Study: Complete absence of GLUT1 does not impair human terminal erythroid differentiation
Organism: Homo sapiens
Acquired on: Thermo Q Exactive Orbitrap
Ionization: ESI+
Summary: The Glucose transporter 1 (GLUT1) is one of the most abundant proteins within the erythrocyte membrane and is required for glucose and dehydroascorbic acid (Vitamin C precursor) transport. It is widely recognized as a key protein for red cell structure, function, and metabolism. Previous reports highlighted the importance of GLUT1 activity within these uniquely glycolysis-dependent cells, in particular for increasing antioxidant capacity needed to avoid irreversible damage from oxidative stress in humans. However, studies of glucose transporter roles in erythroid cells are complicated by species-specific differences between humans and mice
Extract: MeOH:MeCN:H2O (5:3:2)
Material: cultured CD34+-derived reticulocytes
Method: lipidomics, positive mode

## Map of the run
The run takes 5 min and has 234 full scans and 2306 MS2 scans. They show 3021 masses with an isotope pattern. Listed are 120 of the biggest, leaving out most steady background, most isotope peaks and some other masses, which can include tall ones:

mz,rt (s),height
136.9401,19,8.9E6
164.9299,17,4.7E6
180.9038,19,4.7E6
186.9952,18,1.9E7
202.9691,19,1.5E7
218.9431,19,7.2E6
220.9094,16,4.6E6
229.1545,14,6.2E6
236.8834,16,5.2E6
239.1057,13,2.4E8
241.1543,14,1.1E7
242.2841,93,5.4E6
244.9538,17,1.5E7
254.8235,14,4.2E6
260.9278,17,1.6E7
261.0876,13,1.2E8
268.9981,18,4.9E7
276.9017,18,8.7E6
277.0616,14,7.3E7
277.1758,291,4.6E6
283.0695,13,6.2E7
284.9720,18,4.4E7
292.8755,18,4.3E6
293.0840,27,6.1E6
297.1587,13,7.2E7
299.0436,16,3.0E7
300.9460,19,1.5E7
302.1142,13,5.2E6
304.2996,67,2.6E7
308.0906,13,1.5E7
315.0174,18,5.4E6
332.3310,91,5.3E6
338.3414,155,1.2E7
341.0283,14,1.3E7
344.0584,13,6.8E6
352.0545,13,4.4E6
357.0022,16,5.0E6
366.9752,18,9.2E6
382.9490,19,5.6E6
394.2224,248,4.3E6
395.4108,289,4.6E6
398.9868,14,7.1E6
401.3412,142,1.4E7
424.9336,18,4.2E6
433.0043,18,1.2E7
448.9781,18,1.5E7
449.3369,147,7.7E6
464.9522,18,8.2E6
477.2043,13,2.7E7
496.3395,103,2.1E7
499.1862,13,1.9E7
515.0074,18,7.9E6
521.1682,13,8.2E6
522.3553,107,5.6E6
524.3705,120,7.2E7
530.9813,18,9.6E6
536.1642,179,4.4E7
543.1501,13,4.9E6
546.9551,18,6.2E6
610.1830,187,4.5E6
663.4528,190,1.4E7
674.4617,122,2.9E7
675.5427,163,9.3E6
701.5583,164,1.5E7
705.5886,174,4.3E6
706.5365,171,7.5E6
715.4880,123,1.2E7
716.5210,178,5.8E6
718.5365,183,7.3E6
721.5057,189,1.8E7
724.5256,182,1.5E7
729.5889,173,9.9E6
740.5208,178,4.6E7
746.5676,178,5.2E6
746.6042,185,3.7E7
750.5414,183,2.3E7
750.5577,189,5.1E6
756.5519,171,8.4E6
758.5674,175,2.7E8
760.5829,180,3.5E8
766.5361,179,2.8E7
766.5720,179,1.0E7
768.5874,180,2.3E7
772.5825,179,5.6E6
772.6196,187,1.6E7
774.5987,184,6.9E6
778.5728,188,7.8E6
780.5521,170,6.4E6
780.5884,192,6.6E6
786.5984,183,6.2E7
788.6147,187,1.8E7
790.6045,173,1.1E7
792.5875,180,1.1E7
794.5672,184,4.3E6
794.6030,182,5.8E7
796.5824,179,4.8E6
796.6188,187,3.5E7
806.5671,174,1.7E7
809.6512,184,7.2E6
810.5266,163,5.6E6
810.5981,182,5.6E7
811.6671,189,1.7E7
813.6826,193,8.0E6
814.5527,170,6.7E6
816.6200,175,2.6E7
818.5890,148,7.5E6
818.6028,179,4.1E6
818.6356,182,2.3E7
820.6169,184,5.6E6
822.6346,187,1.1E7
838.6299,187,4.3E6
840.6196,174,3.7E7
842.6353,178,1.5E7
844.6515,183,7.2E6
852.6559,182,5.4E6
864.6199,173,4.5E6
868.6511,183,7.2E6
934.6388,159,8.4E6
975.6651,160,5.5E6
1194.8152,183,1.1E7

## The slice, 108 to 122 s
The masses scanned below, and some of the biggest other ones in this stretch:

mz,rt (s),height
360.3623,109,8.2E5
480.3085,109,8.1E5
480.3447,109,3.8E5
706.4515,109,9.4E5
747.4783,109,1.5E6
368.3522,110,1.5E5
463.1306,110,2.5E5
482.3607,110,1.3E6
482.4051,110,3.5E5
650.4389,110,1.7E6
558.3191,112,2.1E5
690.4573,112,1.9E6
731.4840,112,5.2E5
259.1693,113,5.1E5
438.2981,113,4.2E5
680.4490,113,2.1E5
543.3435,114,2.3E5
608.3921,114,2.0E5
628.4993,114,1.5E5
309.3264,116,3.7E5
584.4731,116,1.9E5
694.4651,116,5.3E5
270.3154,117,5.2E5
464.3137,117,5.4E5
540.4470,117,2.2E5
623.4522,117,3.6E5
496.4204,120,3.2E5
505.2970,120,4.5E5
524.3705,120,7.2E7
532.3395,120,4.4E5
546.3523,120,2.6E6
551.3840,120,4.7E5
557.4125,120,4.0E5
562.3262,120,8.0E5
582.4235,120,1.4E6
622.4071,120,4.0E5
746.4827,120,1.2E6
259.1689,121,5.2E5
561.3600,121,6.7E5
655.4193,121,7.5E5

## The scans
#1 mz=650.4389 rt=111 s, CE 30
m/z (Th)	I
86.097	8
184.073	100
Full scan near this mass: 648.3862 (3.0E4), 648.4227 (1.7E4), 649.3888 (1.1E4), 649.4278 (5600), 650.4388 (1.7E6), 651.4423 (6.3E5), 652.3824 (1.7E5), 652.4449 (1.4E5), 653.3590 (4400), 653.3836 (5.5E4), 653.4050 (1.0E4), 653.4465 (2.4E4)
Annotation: Tentatively the lipid PC 25:1;O (C33H65NO9P, [M]+). (p = 0.70).
Annotated peaks: 184.073 C5H15NO4P+ | 86.097 C5H12N+

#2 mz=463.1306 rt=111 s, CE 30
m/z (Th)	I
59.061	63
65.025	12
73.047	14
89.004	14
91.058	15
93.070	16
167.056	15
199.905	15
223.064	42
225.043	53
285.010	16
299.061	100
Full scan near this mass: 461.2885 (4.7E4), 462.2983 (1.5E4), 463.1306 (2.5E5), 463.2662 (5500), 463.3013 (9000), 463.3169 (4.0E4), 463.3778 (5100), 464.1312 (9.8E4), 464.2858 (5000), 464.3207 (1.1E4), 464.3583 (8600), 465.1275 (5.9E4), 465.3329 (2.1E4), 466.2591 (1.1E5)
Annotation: Reads as siloxane background ion. (p = 0.77)

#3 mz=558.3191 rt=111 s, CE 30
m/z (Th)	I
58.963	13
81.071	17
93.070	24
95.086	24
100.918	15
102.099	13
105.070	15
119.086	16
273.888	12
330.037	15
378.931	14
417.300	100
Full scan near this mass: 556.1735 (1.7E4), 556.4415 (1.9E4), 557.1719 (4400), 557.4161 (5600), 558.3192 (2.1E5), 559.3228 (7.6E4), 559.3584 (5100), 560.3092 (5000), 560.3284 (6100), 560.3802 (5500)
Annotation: Ion formula probably C28H49NO8P+. (p = 0.82). Likely class: Glycerophospholipids.
Annotated peaks: 417.300 C26H41O4+ | 119.086 C9H11+ | 105.070 C8H9+ | 95.086 C7H11+ | 93.070 C7H9+ | 81.071 C6H9+

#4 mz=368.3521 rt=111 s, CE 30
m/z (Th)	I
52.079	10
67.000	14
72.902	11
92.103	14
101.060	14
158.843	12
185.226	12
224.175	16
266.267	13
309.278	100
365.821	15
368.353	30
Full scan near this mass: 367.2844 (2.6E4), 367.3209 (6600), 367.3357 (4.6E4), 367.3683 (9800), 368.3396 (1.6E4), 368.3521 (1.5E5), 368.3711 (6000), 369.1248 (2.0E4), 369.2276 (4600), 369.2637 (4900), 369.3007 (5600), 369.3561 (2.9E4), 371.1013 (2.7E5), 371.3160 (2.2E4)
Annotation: Ion formula probably C23H46NO2+.

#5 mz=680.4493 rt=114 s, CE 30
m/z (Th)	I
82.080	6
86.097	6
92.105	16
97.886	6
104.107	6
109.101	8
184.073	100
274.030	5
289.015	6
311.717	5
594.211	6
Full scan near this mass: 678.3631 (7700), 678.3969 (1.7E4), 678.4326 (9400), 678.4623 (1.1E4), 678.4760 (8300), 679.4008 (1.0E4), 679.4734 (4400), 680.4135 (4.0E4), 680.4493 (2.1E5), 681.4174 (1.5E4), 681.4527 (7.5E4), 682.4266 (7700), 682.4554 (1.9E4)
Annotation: Tentatively the lipid PC 26:1;O2 (C34H67NO10P, [M]+). (p = 0.69).
Annotated peaks: 184.073 C5H15NO4P+ | 109.101 C8H13+ | 104.107 C5H14NO+ | 86.097 C5H12N+

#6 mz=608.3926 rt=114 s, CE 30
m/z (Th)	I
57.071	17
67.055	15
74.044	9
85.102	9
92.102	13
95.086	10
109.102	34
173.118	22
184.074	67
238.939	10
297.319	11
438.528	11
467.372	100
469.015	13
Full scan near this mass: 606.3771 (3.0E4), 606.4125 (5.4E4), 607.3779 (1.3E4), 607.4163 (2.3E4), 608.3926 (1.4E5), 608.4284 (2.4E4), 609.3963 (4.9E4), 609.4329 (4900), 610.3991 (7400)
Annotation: Ion formula C30H59NO9P+; adduct and structure open. (p = 0.99).
Annotated peaks: 184.074 C5H15NO4P+ | 173.118 C9H17O3+ | 109.102 C8H13+ | 95.086 C7H11+ | 85.102 C6H13+ | 67.055 C5H7+ | 57.071 C4H9+

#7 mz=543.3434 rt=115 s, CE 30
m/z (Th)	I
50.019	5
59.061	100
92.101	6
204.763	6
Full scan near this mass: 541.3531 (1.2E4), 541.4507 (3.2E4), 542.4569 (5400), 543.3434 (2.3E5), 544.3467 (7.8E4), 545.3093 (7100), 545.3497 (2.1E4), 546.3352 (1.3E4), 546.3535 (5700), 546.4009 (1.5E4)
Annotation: Ion formula probably C31H47N2O6+. Another ion of the same compound would help confirm this. (p = 0.68).
Annotated peaks: 59.061 C2H7N2+

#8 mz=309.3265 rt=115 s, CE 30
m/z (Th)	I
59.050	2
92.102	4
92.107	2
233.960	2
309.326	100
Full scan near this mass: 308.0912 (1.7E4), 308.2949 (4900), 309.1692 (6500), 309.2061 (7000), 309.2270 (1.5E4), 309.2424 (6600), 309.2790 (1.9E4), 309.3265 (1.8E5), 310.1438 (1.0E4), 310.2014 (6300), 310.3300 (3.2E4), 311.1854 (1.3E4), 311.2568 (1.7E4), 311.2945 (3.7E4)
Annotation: Ion formula probably C20H41N2+. Another ion of the same compound would help confirm this.

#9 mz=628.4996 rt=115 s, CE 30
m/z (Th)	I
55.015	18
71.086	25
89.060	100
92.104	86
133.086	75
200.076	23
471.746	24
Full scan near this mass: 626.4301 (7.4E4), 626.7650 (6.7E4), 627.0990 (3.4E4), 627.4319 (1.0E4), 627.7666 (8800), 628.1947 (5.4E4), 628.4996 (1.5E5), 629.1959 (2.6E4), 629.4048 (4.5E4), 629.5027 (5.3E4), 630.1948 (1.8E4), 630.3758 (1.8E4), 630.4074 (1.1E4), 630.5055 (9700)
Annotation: Ion formula probably C32H70NO10+. (p = 0.60).
Annotated peaks: 200.076 C5H14NO7+ | 133.086 C6H13O3+ | 89.060 C4H9O2+ | 71.086 C5H11+

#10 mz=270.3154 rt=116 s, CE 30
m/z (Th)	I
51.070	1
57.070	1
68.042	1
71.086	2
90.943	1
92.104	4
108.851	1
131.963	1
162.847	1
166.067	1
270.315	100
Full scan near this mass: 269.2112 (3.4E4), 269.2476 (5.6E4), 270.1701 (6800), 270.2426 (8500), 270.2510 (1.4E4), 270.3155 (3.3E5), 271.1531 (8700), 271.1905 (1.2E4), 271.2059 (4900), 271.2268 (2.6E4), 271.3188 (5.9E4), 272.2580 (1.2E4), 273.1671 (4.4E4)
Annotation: Ion formula C18H40N+; adduct and structure open.

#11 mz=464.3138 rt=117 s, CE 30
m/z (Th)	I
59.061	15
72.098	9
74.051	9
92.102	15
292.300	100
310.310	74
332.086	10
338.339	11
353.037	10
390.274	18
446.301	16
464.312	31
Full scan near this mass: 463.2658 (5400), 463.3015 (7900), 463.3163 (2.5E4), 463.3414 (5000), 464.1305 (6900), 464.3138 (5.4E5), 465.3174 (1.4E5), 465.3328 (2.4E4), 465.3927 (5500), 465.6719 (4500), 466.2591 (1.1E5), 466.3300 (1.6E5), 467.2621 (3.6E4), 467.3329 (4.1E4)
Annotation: Ion formula C23H47NO6P+; adduct and structure open. A better scan would help confirm this.

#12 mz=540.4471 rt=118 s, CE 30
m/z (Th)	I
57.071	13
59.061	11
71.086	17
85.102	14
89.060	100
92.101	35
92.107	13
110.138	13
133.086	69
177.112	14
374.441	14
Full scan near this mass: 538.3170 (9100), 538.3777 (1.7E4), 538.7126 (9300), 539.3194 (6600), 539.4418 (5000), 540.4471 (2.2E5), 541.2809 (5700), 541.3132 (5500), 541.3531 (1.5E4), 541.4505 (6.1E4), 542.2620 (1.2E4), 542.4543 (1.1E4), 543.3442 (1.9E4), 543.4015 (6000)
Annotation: Ion C28H62NO8+, likely [M+NH4]+ of C28H58O8; structure open. (p = 0.86).
Chance of each structure for C28H58O8 [M+NH4]+: CCCCCCCCCCCCCCOCCOCCOCCOCCOCCOCCOCCO (0.49) | other (0.51)
Annotated peaks: 85.102 C6H13+ | 71.086 C5H11+ | 57.071 C4H9+

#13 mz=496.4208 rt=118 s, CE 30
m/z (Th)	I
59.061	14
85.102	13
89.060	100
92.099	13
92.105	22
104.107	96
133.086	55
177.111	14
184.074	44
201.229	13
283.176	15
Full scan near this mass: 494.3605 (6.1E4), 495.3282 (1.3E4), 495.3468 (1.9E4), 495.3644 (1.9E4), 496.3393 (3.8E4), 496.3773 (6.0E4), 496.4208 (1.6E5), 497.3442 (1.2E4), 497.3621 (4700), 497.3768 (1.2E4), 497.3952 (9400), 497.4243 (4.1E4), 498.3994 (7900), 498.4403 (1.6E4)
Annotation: By mass alone: 133.086 C6H13O3+, 104.107 C5H14NO+, 89.060 C4H9O2+, 59.061 C2H7N2+. Often a marker: 133.086 (polyethylene glycol unit), 104.107 (choline), 89.060 (polyethylene glycol unit); isomers are possible. No formula scored well. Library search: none.

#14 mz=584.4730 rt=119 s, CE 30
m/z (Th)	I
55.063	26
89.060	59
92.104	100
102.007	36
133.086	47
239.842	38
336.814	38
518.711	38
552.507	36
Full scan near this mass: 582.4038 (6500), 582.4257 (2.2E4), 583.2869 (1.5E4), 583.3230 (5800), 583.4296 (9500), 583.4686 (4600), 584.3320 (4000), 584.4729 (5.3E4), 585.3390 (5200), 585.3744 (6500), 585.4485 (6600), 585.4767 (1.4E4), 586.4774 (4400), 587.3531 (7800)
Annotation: Ion C30H66NO9+, likely [M+NH4]+ of C30H62O9; structure open. Some main peaks are unassigned, so the spectrum may be mixed.

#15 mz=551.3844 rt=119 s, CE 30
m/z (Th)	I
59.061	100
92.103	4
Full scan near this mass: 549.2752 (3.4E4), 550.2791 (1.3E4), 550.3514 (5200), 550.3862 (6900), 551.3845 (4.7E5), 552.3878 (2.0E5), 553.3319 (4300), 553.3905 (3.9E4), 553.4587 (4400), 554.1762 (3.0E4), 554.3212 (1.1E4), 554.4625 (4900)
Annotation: By mass alone: 59.061 C2H7N2+. Ranked ion formulas (unconfirmed): C34H51N2O4+, score 0.32. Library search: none.

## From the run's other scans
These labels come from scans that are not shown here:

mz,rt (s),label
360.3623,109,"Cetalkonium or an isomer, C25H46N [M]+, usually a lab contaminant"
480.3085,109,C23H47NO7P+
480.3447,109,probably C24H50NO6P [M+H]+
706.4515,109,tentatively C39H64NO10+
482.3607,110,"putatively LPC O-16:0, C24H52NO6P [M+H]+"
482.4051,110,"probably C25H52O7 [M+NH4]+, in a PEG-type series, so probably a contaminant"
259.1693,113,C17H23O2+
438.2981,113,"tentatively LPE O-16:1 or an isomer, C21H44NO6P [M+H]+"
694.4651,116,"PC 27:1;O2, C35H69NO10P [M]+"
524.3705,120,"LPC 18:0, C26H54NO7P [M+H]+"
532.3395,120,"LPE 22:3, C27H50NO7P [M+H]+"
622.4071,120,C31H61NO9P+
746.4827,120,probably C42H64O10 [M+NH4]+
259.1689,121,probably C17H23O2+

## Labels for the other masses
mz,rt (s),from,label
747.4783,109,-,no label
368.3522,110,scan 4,tentatively C23H46NO2+
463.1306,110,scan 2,probably a siloxane background ion
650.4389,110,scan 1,"tentatively PC 25:1;O, C33H65NO9P [M]+"
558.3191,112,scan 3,tentatively C28H49NO8P+
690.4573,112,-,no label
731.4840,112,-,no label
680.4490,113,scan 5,"tentatively PC 26:1;O2, C34H67NO10P [M]+"
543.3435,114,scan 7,tentatively C31H47N2O6+
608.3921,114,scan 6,C30H59NO9P+
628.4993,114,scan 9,tentatively C32H70NO10+
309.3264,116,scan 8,tentatively C20H41N2+
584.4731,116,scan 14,probably C30H62O9 [M+NH4]+ (the spectrum may be mixed)
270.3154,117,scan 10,probably C18H40N+
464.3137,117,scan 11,probably C23H47NO6P+
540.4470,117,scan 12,probably C28H58O8 [M+NH4]+
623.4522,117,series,"probably an ethoxylated polymer, one of a series 44.026 Da apart in neutral mass"
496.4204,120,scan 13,no label
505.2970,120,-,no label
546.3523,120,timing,probably [M+Na]+ of the molecule that gives 524.3705 (LPC 18:0)
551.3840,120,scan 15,no label
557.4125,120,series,"probably an ethoxylated polymer, one of a series 44.026 Da apart in neutral mass"
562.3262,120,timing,probably [M+K]+ of the molecule that gives 524.3705 (LPC 18:0)
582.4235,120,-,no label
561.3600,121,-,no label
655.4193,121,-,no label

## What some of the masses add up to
- At 120 s, 3 masses probably come from one molecule, LPC 18:0 (C26H54NO7P): 524.3705 [M+H]+, 546.3523 [M+Na]+ and 562.3262 [M+K]+.